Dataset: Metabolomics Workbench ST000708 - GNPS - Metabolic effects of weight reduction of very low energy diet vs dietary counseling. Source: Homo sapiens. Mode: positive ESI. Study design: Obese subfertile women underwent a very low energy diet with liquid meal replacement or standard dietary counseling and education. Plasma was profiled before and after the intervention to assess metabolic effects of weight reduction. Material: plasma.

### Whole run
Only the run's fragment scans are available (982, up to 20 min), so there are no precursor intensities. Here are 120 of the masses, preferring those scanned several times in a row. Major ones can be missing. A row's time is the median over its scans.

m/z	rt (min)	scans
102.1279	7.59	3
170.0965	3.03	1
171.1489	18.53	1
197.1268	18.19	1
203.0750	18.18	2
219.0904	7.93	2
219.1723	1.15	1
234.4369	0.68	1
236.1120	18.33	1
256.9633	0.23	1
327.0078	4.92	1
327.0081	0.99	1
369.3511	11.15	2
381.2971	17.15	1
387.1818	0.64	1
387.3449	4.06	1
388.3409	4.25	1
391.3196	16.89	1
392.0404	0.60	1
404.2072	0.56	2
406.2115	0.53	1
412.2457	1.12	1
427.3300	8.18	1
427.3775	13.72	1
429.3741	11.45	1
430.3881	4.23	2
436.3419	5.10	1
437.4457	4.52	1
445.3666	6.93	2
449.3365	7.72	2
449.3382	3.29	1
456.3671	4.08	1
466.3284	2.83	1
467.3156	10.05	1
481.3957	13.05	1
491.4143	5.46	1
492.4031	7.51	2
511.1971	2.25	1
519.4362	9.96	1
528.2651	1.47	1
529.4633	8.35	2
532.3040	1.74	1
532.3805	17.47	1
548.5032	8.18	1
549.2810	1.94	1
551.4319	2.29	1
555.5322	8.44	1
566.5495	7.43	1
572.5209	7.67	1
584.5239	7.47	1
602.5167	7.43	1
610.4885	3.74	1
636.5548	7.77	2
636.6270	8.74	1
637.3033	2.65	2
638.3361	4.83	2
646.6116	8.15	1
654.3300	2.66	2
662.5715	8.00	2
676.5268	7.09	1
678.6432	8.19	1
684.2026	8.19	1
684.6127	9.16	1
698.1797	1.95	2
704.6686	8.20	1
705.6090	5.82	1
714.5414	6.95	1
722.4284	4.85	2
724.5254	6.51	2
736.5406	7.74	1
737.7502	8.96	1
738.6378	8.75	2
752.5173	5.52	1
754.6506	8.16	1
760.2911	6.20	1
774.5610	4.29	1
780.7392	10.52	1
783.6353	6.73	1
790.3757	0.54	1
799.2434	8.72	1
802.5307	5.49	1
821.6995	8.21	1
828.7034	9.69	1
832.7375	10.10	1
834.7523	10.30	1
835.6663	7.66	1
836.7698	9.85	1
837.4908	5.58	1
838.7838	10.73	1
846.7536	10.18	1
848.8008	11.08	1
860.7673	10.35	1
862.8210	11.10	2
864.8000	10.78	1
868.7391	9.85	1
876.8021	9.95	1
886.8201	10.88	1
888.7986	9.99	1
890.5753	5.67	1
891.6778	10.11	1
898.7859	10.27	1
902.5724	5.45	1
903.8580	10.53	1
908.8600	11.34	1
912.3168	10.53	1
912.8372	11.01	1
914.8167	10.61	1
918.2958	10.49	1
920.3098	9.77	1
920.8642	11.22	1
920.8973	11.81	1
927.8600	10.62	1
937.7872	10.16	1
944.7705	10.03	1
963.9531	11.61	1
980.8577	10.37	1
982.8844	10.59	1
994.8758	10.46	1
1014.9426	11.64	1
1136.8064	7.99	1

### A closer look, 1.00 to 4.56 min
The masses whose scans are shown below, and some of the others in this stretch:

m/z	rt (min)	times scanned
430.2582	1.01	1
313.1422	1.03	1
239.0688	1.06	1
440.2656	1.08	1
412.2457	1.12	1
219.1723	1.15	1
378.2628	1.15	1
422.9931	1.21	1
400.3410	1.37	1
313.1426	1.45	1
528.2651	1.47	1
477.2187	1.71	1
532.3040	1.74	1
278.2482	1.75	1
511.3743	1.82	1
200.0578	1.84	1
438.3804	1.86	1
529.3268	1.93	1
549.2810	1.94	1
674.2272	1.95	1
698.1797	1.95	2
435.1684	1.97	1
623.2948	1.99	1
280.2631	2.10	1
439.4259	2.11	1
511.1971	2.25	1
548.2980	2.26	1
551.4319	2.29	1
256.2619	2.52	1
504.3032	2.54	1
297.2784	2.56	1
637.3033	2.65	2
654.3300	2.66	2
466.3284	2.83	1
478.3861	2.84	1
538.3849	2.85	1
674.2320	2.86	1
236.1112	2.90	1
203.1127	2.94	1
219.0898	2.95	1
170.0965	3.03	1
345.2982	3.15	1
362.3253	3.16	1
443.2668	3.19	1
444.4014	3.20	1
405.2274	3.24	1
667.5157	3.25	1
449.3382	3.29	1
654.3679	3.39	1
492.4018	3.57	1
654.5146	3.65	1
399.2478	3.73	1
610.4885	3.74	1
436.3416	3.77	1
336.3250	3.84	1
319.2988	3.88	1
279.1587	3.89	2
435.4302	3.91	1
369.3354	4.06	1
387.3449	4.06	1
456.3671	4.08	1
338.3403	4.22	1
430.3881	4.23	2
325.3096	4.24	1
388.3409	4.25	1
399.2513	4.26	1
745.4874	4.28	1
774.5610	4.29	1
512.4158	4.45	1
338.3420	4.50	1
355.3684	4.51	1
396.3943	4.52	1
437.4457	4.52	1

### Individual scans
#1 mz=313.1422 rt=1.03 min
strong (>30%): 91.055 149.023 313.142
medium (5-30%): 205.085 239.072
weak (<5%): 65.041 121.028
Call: Likely Benzyl butyl phthalate, CCCCOC(=O)c1ccccc1C(=O)OCc1ccccc1 or a close isomer (C19H20O4, [M+H]+). Confidence 0.81. Class: Benzene and substituted derivatives.
Chance of each structure for C19H20O4 [M+H]+: Benzyl butyl phthalate, CCCCOC(=O)c1ccccc1C(=O)OCc1ccccc1 0.45; other 0.55
Assigned peaks: m/z 313.142 precursor; m/z 205.085 C12H13O3+; m/z 149.023 C8H5O3+; m/z 91.055 C7H7+

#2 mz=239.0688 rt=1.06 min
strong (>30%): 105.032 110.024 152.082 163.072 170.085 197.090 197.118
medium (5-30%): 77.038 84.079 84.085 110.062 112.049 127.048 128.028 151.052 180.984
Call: By mass alone: 77.038 C6H5+.

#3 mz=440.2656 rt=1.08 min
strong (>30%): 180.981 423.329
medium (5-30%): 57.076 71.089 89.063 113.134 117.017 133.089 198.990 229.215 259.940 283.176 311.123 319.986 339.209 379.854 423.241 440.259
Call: The ion is C20H42NO7S+. This scan alone may not settle the call.

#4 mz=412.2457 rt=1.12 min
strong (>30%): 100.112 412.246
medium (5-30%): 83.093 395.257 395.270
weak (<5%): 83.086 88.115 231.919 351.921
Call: Ranked ion formulas (unconfirmed): C18H39NO7P+, score 0.12. By mass alone: 100.112 C6H14N+, 83.086 C6H11+.

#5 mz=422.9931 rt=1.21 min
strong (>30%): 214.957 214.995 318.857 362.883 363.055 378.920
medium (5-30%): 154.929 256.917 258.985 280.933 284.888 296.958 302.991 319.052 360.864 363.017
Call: Reads as inorganic or metal-containing ion. Confidence 0.65.

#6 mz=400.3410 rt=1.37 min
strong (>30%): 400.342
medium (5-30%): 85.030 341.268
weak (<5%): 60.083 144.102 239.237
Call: The ion is C23H46NO4+.

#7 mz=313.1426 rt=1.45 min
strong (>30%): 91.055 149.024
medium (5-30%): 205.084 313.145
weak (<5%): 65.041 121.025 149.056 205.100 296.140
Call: Likely Benzyl butyl phthalate, CCCCOC(=O)c1ccccc1C(=O)OCc1ccccc1 or a close isomer (C19H20O4, [M+H]+). Confidence 0.80. Class: Benzene and substituted derivatives. This scan alone may not settle the call.
Assigned peaks: m/z 313.145 precursor; m/z 205.100 C16H13+; m/z 149.024 C8H5O3+

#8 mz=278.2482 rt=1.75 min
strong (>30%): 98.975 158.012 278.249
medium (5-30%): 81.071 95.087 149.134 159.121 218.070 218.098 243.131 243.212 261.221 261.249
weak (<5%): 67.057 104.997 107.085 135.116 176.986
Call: Losses from the precursor: NH3 to 261.221, H2O + NH3 to 243.212.

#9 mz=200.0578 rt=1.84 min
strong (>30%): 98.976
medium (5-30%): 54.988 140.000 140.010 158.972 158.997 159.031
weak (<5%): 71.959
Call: Reads as calcium adduct ion (CaC7H14NO3+). Confidence 0.58.

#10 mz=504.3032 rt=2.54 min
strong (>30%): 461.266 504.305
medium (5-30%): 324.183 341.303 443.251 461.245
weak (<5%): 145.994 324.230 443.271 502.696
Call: Best ion formula, uncertain: C23H48NNaO7P+. This scan alone may not settle the call.

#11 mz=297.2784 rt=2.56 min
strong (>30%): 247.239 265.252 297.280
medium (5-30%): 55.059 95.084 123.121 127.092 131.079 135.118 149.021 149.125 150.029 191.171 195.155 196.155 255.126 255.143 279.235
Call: Likely formula C19H36O2 ([M+H]+, ion C19H37O2+).

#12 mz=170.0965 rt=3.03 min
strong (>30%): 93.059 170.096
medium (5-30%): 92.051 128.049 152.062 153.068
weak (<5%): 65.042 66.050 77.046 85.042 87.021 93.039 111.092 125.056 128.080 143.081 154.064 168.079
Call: Best ion formula, uncertain: C12H12N+. This spectrum alone may not be enough to confirm it.

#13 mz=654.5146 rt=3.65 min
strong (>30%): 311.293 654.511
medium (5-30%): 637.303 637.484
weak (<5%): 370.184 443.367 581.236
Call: [M+NH4]+ of C34H68O10; a weak lead is CCCCCCCCCCCCCCCCCC(=O)OCCOCCOCCOCCOCCOCCOCCOCCO or something close to it. Confidence 0.70. Class: Fatty Acyls.
Assigned peaks: m/z 654.511 precursor; m/z 637.484 C34H69O10+ loss of NH3; m/z 311.293 C20H39O2+

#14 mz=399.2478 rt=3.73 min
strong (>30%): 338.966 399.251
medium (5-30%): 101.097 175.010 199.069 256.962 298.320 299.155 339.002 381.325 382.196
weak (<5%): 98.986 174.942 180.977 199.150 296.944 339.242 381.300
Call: Best ion formula, uncertain: C18H40O7P+.

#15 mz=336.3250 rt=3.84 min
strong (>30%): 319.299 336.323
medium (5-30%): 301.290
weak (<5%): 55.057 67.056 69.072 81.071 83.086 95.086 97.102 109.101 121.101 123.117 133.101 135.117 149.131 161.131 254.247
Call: Ranked ion formulas (unconfirmed): C22H42NO+, score 0.85. If right, neutral C22H41NO, [M+H]+. Under C22H42NO+: peaks explained: 319.299 C22H39O+, 301.290 C22H37+, 254.247 C16H32NO+, 149.131 C11H17+, 135.117 C10H15+, 133.101 C10H13+, 123.117 C9H15+, 121.101 C9H13+, 109.101 C8H13+, 95.086 C7H11+, 83.086 C6H11+. Losses from the precursor: NH3 to 319.299.

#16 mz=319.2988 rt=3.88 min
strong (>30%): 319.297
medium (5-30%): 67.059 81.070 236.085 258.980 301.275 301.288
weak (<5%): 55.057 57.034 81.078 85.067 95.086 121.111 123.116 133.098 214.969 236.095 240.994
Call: Losses from the precursor: H2O to 301.288. By mass alone: 123.116 C9H15+, 95.086 C7H11+, 81.070 C6H9+, 57.034 C3H5O+.

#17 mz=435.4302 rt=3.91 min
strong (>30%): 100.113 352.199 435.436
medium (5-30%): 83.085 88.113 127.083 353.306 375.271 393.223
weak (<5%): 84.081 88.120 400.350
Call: By mass alone: 88.113 C5H14N+, 84.081 C5H10N+, 83.085 C6H11+.

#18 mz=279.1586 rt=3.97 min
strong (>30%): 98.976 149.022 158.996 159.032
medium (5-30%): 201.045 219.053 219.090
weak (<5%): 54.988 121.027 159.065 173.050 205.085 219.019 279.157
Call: Reads as calcium adduct ion (CaC10H27N2O4+). Confidence 0.73.

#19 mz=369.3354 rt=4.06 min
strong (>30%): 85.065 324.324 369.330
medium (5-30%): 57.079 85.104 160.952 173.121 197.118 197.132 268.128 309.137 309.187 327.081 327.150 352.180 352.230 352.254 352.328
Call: Best ion formula, uncertain: C23H45O3+.

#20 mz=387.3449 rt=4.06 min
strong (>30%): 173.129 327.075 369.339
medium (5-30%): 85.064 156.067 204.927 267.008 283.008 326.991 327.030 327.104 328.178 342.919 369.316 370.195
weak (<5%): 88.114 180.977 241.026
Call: Best ion formula, uncertain: C23H47O4+. This scan alone may not settle the call.

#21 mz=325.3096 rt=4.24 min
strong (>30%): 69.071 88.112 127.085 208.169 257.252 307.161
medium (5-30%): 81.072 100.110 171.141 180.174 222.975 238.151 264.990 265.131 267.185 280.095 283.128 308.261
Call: By mass alone: 88.112 C5H14N+.

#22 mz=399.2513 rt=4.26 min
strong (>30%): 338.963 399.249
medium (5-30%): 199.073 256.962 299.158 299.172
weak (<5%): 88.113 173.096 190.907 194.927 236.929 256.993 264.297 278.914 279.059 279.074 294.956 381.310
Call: Best ion formula, uncertain: C18H40O7P+.

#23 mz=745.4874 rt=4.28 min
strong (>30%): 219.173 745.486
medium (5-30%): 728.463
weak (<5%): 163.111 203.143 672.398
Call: [M+NH4]+ of C44H61N3O6; best candidate, uncertain: CC(C)(C)c1cc(Cn2c(=O)n(Cc3cc(C(C)(C)C)c(O)c(C(C)(C)C)c3)c(=O)n(Cc3cc(C(C)(C)C)c(O)c(C(C)(C)C)c3)c2=O)ccc1O. Confidence 0.67. Class: Benzene and substituted derivatives.
Chance of each structure for C44H61N3O6 [M+NH4]+: CC(C)(C)c1cc(Cn2c(=O)n(Cc3cc(C(C)(C)C)c(O)c(C(C)(C)C)c3)c(=O)n(Cc3cc(C(C)(C)C)c(O)c(C(C)(C)C)c3)c2=O)ccc1O 0.67; other 0.33
Assigned peaks: m/z 745.486 precursor; m/z 728.463 C44H62N3O6+ loss of NH3; m/z 219.173 C15H23O+; m/z 163.111 C11H15O+

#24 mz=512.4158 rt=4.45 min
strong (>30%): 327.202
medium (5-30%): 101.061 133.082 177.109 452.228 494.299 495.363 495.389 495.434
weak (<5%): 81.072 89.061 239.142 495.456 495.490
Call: Losses from the precursor: NH3 to 495.389.

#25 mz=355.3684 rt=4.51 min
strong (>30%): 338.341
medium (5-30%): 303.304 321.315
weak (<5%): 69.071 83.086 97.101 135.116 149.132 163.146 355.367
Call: Best ion formula, uncertain: C22H47N2O+. Confidence 0.81.
Assigned peaks: m/z 355.367 precursor; m/z 338.341 C22H44NO+ loss of NH3

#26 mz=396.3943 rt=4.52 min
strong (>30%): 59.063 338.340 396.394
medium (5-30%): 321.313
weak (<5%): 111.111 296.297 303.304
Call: Best ion formula, uncertain: C24H50N3O+. Another ion of the same compound would help confirm this.

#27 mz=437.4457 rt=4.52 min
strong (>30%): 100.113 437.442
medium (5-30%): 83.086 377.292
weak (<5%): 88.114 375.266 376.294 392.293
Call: Ranked ion formulas (unconfirmed): C28H57N2O+, score 0.42. By mass alone: 100.113 C6H14N+, 83.086 C6H11+.

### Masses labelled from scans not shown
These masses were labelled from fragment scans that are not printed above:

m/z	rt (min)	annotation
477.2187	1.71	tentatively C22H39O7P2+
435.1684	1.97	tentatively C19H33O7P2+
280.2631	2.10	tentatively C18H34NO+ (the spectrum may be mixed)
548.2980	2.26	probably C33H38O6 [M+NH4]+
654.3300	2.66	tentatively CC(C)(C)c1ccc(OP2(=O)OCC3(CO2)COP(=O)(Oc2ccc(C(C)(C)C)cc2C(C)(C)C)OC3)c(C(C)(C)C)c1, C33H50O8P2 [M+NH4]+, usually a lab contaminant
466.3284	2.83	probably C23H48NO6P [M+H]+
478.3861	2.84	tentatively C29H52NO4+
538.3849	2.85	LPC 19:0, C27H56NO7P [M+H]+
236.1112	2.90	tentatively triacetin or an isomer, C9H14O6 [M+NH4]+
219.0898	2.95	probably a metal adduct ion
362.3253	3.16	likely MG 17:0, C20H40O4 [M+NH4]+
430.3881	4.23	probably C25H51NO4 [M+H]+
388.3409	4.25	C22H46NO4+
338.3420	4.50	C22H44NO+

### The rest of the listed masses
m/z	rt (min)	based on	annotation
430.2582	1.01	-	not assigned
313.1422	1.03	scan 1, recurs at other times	likely Benzyl butyl phthalate or an isomer, C19H20O4 [M+H]+, usually a lab contaminant (perhaps background, or a peak's tail)
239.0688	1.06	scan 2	not assigned
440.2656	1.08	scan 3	probably C20H42NO7S+
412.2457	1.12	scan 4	not assigned
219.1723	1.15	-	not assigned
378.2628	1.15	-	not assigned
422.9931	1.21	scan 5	probably an inorganic or metal-containing ion
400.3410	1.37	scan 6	probably C23H46NO4+
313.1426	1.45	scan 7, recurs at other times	likely Benzyl butyl phthalate or an isomer, C19H20O4 [M+H]+, usually a lab contaminant (perhaps background, or a peak's tail)
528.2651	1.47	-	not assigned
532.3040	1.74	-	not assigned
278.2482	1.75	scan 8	not assigned
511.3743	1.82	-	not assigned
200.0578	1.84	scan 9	probably a calcium adduct ion
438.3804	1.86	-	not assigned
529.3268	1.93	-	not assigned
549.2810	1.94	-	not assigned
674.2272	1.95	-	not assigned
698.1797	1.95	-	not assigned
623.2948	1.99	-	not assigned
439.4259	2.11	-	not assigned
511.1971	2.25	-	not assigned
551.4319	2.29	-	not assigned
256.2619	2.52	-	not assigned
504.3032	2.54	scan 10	tentatively C23H48NNaO7P+
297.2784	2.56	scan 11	probably C19H36O2 [M+H]+
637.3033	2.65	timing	probably [M+H]+ of the molecule that gives 654.3300 (C33H50O8P2), usually a lab contaminant
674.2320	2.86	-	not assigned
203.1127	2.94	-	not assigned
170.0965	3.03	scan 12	tentatively C12H12N+
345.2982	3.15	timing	probably [M+H]+ of the molecule that gives 362.3253 (likely MG 17:0)
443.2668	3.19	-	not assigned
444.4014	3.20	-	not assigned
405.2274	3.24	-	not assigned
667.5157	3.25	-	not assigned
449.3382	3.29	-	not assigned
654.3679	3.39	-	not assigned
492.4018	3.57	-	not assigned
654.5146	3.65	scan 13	tentatively CCCCCCCCCCCCCCCCCC(=O)OCCOCCOCCOCCOCCOCCOCCOCCO or an isomer, C34H68O10 [M+NH4]+, usually a lab contaminant
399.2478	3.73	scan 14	tentatively C18H40O7P+
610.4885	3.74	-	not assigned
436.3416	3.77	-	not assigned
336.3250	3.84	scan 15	not assigned
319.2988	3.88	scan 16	not assigned
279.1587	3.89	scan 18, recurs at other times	probably a calcium adduct ion (perhaps background, or a peak's tail)
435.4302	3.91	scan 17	not assigned
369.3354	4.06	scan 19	tentatively C23H45O3+
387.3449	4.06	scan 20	tentatively C23H47O4+
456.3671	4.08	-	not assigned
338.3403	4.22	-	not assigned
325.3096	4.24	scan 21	not assigned
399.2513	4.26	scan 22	tentatively C18H40O7P+
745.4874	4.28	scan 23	tentatively CC(C)(C)c1cc(Cn2c(=O)n(Cc3cc(C(C)(C)C)c(O)c(C(C)(C)C)c3)c(=O)n(Cc3cc(C(C)(C)C)c(O)c(C(C)(C)C)c3)c2=O)ccc1O, C44H61N3O6 [M+NH4]+, usually a lab contaminant
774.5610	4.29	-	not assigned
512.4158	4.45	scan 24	not assigned
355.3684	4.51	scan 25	tentatively C22H47N2O+
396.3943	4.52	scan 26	tentatively C24H50N3O+
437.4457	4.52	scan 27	not assigned

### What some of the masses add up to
- At 2.66 min, 2 masses probably come from one molecule, tentatively CC(C)(C)c1ccc(OP2(=O)OCC3(CO2)COP(=O)(Oc2ccc(C(C)(C)C)cc2C(C)(C)C)OC3)c(C(C)(C)C)c1 (C33H50O8P2), usually a lab contaminant: 654.3300 [M+NH4]+ and 637.3033 [M+H]+.
- At 3.16 min, 2 masses probably come from one molecule, likely MG 17:0 (C20H40O4): 362.3253 [M+NH4]+ and 345.2982 [M+H]+.